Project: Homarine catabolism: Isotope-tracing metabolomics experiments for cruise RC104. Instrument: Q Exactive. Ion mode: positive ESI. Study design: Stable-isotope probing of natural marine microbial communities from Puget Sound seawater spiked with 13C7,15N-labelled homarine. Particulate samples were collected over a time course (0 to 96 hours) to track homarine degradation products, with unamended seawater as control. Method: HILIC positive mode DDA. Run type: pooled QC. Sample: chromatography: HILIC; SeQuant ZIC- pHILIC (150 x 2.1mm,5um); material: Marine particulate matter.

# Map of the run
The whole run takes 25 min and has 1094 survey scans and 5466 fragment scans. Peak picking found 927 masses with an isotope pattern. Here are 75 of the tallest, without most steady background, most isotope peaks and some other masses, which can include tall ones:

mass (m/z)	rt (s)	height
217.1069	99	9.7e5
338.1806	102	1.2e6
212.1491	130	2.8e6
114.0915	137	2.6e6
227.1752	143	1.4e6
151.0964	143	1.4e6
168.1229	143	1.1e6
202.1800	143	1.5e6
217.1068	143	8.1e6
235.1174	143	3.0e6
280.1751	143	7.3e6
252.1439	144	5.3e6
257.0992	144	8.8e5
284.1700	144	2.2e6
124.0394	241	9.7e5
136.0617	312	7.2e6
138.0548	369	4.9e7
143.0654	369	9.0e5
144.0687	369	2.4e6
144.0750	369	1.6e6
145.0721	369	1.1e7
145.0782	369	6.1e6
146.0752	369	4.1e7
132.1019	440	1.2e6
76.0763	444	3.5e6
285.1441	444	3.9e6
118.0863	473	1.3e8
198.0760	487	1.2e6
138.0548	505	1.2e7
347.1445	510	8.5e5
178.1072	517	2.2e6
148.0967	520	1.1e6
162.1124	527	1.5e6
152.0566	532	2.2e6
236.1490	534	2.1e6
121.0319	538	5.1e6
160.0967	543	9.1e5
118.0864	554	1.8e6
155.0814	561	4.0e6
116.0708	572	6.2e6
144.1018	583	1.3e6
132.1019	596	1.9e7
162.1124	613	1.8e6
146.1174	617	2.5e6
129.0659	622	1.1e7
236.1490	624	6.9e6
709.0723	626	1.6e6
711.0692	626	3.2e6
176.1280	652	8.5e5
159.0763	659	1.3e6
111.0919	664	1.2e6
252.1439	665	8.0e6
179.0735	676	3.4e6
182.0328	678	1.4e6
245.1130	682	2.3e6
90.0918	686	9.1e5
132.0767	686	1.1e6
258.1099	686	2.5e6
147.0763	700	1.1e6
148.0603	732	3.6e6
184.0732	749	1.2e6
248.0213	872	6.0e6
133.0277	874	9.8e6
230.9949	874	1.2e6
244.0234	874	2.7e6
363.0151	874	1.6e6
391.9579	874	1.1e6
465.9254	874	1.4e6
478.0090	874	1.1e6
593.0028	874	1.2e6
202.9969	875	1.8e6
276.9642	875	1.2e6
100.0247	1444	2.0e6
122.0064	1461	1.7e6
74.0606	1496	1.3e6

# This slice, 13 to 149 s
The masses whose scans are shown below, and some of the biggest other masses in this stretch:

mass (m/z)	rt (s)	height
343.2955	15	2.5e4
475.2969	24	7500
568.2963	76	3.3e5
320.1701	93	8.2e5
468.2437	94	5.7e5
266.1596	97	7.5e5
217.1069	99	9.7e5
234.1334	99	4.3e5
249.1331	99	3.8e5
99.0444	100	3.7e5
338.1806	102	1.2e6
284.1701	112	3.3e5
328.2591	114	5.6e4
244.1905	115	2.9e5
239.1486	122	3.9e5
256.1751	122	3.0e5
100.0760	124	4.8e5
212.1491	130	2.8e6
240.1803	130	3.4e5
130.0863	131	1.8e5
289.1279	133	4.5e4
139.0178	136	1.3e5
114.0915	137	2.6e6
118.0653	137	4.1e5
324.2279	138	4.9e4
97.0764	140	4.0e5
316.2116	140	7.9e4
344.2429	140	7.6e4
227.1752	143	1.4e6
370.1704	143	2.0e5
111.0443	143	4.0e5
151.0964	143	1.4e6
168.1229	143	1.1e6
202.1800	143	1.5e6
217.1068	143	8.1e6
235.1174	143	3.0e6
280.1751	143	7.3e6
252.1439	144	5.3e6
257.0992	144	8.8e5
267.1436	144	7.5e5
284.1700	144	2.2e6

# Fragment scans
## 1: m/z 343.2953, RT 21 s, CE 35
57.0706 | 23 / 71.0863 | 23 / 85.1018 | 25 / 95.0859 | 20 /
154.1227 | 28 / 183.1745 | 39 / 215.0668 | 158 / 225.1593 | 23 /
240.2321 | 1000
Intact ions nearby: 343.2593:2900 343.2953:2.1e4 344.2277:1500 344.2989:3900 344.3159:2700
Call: Ion formula C19H39N2O3+; adduct and structure open.
Peaks: 240.2321 C15H30NO+ (C4H9NO2 lost)

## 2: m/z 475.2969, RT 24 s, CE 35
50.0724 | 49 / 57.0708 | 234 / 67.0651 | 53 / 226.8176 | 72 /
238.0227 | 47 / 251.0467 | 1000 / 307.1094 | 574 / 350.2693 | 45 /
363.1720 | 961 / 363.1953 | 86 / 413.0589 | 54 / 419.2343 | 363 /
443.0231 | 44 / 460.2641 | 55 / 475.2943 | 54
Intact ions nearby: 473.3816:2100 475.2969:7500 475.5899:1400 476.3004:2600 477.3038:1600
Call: Tentatively bis(2,4-ditert-butylphenyl) hydrogen phosphate, CC(C)(C)c1ccc(OP(=O)(O)Oc2ccc(C(C)(C)C)cc2C(C)(C)C)c(C(C)(C)C)c1 (C28H43O4P, [M+H]+). Likely class: Organic phosphoric acids and derivatives.
Ranked candidates for C28H43O4P [M+H]+: bis(2,4-ditert-butylphenyl) hydrogen phosphate, CC(C)(C)c1ccc(OP(=O)(O)Oc2ccc(C(C)(C)C)cc2C(C)(C)C)c(C(C)(C)C)c1 (57%); none of these (43%)
Peaks: 57.0708 C4H9+; 251.0467 C12H12O4P+; 307.1094 C16H20O4P+ (C12H24 lost); 363.1720 C20H28O4P+ (C8H16 lost); 475.2943 C28H44O4P+ (precursor)

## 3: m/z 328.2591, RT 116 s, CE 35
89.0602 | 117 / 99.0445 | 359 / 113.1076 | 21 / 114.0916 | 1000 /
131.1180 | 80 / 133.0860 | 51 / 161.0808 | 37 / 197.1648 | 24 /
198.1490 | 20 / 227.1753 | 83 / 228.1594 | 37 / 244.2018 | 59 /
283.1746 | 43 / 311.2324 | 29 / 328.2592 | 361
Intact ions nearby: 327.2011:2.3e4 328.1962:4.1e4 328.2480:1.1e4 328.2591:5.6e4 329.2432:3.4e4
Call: C17H34N3O3+; most likely C17H33N3O3 as [M+H]+. No structure assigned. Likely class: Fatty Acyls. The spectrum may be mixed.
Ranked candidates for C17H33N3O3 [M+H]+: CCCCC(=O)NCCCCCC(=O)NCCCCCC(N)=O (in silico) (15%); none of these (85%)
Peaks: 99.0445 C5H7O2+; 114.0916 C6H12NO+; 131.1180 C6H15N2O+ (C11H19NO2 lost); 227.1753 C12H23N2O2+ (C5H11NO lost); 244.2018 C12H26N3O2+ (C5H8O lost); 328.2592 C17H34N3O3+ (precursor)

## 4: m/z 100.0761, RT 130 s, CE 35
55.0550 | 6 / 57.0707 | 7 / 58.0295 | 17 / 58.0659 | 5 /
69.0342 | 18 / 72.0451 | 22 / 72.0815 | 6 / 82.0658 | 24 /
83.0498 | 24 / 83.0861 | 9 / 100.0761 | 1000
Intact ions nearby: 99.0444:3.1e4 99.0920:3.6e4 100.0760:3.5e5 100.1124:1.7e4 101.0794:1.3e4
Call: C5H10NO+; most likely C5H9NO as [M+H]+. No structure assigned.
Ranked candidates for C5H9NO [M+H]+: Butyl isocyanate, CCCCN=C=O (16%); 4-ethylazetidin-2-one, CCC1CC(=O)N1 (7%); none of these (77%)
Peaks: 55.0550 C4H7+ (CH3NO lost); 57.0707 C4H9+ (HNCO lost); 58.0295 C2H4NO+ (C3H6 lost); 58.0659 C3H8N+ (C2H2O lost); 69.0342 C4H5O+ (CH5N lost); 72.0451 C3H6NO+ (C2H4 lost); 72.0815 C4H10N+ (CO lost); 82.0658 C5H8N+ (H2O lost); 83.0498 C5H7O+ (NH3 lost); 100.0761 C5H10NO+ (precursor)

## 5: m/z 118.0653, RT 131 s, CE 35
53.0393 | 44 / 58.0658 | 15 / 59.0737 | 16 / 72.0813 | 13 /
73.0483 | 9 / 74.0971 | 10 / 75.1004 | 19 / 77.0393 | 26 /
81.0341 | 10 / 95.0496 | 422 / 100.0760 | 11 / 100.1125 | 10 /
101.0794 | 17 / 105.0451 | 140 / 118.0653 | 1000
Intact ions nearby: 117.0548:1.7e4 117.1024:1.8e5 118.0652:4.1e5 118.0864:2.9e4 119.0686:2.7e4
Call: Tentative composition C8H8N+.

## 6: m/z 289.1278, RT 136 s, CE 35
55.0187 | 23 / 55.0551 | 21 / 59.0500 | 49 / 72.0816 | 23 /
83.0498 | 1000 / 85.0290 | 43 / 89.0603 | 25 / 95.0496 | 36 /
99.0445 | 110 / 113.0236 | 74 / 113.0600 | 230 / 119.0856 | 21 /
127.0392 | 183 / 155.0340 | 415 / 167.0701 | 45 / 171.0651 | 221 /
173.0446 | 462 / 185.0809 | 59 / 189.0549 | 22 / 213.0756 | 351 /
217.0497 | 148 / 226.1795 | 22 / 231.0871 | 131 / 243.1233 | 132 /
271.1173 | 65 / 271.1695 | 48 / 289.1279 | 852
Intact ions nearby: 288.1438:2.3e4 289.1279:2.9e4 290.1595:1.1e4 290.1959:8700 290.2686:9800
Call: C13H21O7+; most likely C13H20O7 as [M+H]+. No structure assigned.
Ranked candidates for C13H20O7 [M+H]+: CC1(C)OCC(C2OC(=O)C3(CO)OC(C)(C)OC23)O1 (20%); CC1(C)OC2OC(COC=O)C3OC(C)(C)OC3C2O1 (8%); CC1(C)OCC(C2OC(=O)C(O)C3OC(C)(C)OC23)O1 (7%); none of these (65%)
Peaks: 59.0500 C3H7O+; 83.0498 C5H7O+; 85.0290 C4H5O2+; 99.0445 C5H7O2+ (C8H14O5 lost); 113.0236 C5H5O3+ (C8H16O4 lost); 113.0600 C6H9O2+ (C7H12O5 lost); 127.0392 C6H7O3+ (C7H14O4 lost); 155.0340 C7H7O4+ (C6H14O3 lost); 167.0701 C9H11O3+ (C4H10O4 lost); 171.0651 C8H11O4+ (C5H10O3 lost); 173.0446 C7H9O5+ (C6H12O2 lost); 185.0809 C9H13O4+ (C4H8O3 lost); 213.0756 C10H13O5+ (C3H8O2 lost); 231.0871 C10H15O6+ (C3H6O lost); 243.1233 C12H19O5+ (CH2O2 lost); 289.1279 C13H21O7+ (precursor)

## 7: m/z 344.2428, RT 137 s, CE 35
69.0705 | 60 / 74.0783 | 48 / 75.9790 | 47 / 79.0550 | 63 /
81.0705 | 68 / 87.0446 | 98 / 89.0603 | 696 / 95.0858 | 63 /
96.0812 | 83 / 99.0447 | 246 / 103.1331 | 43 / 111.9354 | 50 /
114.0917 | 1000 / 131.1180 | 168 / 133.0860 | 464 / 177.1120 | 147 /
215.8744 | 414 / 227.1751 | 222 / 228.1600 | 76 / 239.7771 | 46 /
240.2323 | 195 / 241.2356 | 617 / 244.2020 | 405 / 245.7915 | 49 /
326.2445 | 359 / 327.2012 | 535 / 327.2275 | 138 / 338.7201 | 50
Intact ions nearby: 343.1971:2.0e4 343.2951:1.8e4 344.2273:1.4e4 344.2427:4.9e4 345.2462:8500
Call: Ion formula C18H34NO5+; adduct and structure open. This scan alone may not settle the call.

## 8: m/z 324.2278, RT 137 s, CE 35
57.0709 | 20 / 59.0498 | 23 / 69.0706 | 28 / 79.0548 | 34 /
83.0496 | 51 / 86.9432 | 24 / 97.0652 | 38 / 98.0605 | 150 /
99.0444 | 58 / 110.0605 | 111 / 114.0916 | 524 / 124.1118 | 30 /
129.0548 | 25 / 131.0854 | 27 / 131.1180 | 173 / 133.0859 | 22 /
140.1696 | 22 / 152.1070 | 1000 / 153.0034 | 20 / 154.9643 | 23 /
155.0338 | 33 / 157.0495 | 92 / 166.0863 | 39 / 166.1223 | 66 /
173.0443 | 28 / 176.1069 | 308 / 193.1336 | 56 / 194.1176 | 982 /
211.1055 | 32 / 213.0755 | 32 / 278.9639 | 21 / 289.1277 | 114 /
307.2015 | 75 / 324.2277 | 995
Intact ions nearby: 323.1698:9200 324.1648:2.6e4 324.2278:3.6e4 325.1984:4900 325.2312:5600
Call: C17H30N3O3+; most likely C17H29N3O3 as [M+H]+. No structure assigned.
Peaks: 83.0496 C5H7O+; 98.0605 C5H8NO+; 99.0444 C5H7O2+; 110.0605 C6H8NO+; 114.0916 C6H12NO+; 131.1180 C6H15N2O+ (C11H15NO2 lost); 152.1070 C9H14NO+ (C8H16N2O2 lost); 166.1223 C10H16NO+ (C7H14N2O2 lost); 176.1069 C11H14NO+ (C6H16N2O2 lost); 193.1336 C11H17N2O+ (C6H13NO2 lost); 194.1176 C11H16NO2+ (C6H14N2O lost); 307.2015 C17H27N2O3+ (NH3 lost); 324.2277 C17H30N3O3+ (precursor)

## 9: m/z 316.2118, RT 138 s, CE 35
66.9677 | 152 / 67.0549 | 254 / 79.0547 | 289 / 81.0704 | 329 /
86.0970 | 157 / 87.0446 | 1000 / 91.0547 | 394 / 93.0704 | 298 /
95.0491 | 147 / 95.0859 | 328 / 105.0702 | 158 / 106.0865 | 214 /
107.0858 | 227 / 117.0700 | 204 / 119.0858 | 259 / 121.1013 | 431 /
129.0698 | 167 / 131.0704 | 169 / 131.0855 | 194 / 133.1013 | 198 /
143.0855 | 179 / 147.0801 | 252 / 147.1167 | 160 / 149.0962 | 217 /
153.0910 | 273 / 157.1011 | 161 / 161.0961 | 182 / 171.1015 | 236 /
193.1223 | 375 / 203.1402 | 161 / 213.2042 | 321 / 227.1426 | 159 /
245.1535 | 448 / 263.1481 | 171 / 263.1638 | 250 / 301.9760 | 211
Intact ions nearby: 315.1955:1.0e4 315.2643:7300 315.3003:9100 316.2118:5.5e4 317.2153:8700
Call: Tentative composition C16H30NO5+.
Peaks: 67.0549 C5H7+; 79.0547 C6H7+; 81.0704 C6H9+; 87.0446 C4H7O2+; 91.0547 C7H7+; 93.0704 C7H9+; 95.0491 C6H7O+; 95.0859 C7H11+; 105.0702 C8H9+; 107.0858 C8H11+; 117.0700 C9H9+; 119.0858 C9H11+; 121.1013 C9H13+ (C7H17NO5 lost); 129.0698 C10H9+; 131.0704 C6H11O3+ (C10H19NO2 lost); 131.0855 C10H11+; 133.1013 C10H13+; 143.0855 C11H11+; 147.0801 C10H11O+; 147.1167 C11H15+; 149.0962 C10H13O+; 153.0910 C9H13O2+ (C7H17NO3 lost); 157.1011 C12H13+; 161.0961 C11H13O+; 171.1015 C9H15O3+ (C7H15NO2 lost); 245.1535 C16H21O2+

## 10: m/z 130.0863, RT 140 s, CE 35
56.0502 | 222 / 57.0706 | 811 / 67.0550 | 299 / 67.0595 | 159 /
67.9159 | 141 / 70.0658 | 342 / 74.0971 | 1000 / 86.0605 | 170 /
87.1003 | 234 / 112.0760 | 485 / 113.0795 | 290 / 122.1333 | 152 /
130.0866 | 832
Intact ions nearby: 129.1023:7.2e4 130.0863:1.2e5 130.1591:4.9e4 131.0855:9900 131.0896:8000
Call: C6H12NO2+; most likely C6H11NO2 as [M+H]+. No structure assigned.
Ranked candidates for C6H11NO2 [M+H]+: 2-iminohexanoic acid, CCCCC(=N)C(=O)O (7%); 2-imino-3-methylpentanoic acid, CCC(C)C(=N)C(=O)O (7%); N-(2-methylpropyl)-2-oxoacetamide, CC(C)CNC(=O)C=O (6%); none of these (80%)
Peaks: 56.0502 C3H6N+ (C3H6O2 lost); 57.0706 C4H9+ (C2H3NO2 lost); 67.0550 C5H7+ (CH5NO2 lost); 70.0658 C4H8N+ (C2H4O2 lost); 74.0971 C4H12N+ (C2O2 lost); 86.0605 C4H8NO+ (C2H4O lost); 112.0760 C6H10NO+ (H2O lost); 130.0866 C6H12NO2+ (precursor)

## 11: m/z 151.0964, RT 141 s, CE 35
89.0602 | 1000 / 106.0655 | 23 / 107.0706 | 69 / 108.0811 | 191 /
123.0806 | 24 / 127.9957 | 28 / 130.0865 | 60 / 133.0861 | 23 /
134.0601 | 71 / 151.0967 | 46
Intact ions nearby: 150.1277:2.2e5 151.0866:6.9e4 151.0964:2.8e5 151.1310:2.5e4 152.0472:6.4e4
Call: [M+H]+ of C6H14O4, probably Triethylene glycol, OCCOCCOCCO. Likely class: Organooxygen compounds.
Ranked candidates for C6H14O4 [M+H]+: Triethylene glycol, OCCOCCOCCO (76%); none of these (24%)
Peaks: 89.0602 C4H9O2+ from *CCOCCO; 107.0706 C4H11O3+ (C2H4O lost); 151.0967 C6H15O4+ (precursor)

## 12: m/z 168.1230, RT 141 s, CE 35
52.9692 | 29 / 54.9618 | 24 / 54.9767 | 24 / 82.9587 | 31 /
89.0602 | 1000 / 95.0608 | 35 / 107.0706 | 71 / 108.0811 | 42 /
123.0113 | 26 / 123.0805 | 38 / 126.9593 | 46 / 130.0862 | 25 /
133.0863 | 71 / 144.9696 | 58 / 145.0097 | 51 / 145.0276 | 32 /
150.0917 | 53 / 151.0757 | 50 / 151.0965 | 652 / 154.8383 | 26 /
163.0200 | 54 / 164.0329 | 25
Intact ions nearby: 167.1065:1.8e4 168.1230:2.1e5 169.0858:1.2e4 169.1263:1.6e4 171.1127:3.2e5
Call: Elutes with scan 11, and the two masses fit one molecule, C6H14O4, as [M+H]+ there and [M+NH4]+ here. [M+NH4]+ of C6H14O4, probably Triethylene glycol, OCCOCCOCCO. Likely class: Organooxygen compounds. This scan alone may not settle the call.
Ranked candidates for C6H14O4 [M+NH4]+: Triethylene glycol, OCCOCCOCCO (70%); none of these (30%)
Peaks: 89.0602 C4H9O2+ from *CCOCCO; 107.0706 C4H11O3+ from *OCCOCCO; 133.0863 C6H13O3+ (H2O + NH3 lost); 151.0965 C6H15O4+ (NH3 lost)

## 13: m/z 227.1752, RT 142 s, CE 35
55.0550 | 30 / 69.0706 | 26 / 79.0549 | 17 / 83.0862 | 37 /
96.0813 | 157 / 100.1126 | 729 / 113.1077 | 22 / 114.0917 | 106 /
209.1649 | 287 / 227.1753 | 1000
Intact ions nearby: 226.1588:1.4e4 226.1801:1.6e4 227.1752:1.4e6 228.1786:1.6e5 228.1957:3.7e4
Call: Ion formula C12H23N2O2+; adduct and structure open.
Peaks: 55.0550 C4H7+ (C8H16N2O2 lost); 83.0862 C6H11+ (C6H12N2O2 lost); 96.0813 C6H10N+ (C6H13NO2 lost); 100.1126 C6H14N+ (C6H9NO2 lost); 114.0917 C6H12NO+ (C6H11NO lost); 209.1649 C12H21N2O+ (H2O lost); 227.1753 C12H23N2O2+ (precursor)

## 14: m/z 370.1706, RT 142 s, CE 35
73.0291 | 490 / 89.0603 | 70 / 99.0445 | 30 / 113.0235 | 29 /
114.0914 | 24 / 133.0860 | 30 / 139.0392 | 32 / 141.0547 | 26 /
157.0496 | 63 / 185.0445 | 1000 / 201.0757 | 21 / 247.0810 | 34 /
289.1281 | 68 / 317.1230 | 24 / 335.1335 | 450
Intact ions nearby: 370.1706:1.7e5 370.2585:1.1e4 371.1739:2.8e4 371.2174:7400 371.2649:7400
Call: C14H28NO10+; most likely C14H24O10 as [M+NH4]+. No structure assigned.
Peaks: 73.0291 C3H5O2+; 89.0603 C4H9O2+; 157.0496 C7H9O4+; 185.0445 C8H9O5+; 289.1281 C13H21O7+

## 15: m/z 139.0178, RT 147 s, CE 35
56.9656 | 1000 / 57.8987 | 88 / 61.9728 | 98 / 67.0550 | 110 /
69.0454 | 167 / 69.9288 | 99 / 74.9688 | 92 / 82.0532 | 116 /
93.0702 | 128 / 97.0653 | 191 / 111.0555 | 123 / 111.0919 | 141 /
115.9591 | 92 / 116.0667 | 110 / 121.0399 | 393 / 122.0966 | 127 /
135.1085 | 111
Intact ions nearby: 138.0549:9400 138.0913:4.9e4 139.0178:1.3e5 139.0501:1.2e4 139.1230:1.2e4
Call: Likely calcium adduct ion: CaC4H7N2O+. This scan alone may not settle the call.

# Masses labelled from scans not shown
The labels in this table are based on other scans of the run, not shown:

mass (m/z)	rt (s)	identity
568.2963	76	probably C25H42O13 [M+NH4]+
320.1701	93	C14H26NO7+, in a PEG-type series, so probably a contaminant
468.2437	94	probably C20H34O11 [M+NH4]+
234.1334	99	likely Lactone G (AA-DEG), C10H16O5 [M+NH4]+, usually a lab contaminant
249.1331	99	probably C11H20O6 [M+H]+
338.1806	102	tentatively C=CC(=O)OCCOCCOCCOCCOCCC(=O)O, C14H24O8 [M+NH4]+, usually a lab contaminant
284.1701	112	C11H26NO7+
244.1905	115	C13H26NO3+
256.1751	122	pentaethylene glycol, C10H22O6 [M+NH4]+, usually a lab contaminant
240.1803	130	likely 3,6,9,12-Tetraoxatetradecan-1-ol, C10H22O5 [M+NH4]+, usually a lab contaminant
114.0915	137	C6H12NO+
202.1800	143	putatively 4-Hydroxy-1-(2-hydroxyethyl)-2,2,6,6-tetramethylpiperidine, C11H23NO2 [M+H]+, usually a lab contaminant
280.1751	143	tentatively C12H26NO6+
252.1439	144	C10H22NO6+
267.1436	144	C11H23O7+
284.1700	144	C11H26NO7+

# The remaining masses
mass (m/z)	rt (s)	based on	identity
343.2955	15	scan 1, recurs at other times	C19H39N2O3+ (perhaps background, or a peak's tail)
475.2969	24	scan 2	tentatively bis(2,4-ditert-butylphenyl) hydrogen phosphate, C28H43O4P [M+H]+, usually a lab contaminant
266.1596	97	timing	probably [M+NH4]+ of the molecule that gives 249.1331 (C11H20O6)
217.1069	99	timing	probably [M+H]+ of the molecule that gives 234.1334 (likely Lactone G (AA-DEG)), usually a lab contaminant
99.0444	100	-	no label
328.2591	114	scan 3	probably C17H33N3O3 [M+H]+ (the spectrum may be mixed)
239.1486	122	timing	probably [M+H]+ of the molecule that gives 256.1751 (pentaethylene glycol), usually a lab contaminant
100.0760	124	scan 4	probably C5H9NO [M+H]+
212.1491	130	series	likely an ethoxylated polymer, one of a series 44.026 Da apart in neutral mass
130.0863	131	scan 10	probably C6H11NO2 [M+H]+
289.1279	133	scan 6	probably C13H20O7 [M+H]+
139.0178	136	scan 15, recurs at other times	probably a calcium adduct ion (perhaps background, or a peak's tail)
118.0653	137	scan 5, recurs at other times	tentatively C8H8N+ (perhaps background, or a peak's tail)
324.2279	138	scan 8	probably C17H29N3O3 [M+H]+
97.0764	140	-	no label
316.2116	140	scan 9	tentatively C16H30NO5+, in a PEG-type series, so probably a contaminant
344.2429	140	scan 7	probably C18H34NO5+
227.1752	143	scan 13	C12H23N2O2+
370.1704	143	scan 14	probably C14H24O10 [M+NH4]+
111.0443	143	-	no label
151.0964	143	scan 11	likely Triethylene glycol, C6H14O4 [M+H]+, usually a lab contaminant
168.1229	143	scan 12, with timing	probably [M+NH4]+ of the molecule that gives 151.0964 (likely Triethylene glycol), usually a lab contaminant
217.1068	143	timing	probably [M+H-H2O]+ of the molecule that gives 252.1439 (C10H18O6)
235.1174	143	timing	probably [M+H]+ of the molecule that gives 252.1439 (C10H18O6)
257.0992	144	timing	probably [M+Na]+ of the molecule that gives 252.1439 (C10H18O6)

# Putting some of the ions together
- At 99 s, 2 masses probably come from one molecule, likely Lactone G (AA-DEG) (C10H16O5), usually a lab contaminant: 234.1334 [M+NH4]+ and 217.1069 [M+H]+.
- At 99 s, 2 masses probably come from one molecule, C11H20O6: 249.1331 [M+H]+ and 266.1596 [M+NH4]+.
- At 122 s, 2 masses probably come from one molecule, pentaethylene glycol (C10H22O6), usually a lab contaminant: 256.1751 [M+NH4]+ and 239.1486 [M+H]+.
- At 143 s, 2 masses probably come from one molecule, likely Triethylene glycol (C6H14O4), usually a lab contaminant: 151.0964 [M+H]+ and 168.1229 [M+NH4]+.
- At 144 s, 4 masses probably come from one molecule, C10H18O6: 252.1439 [M+NH4]+, 235.1174 [M+H]+, 257.0992 [M+Na]+ and 217.1068 [M+H-H2O]+.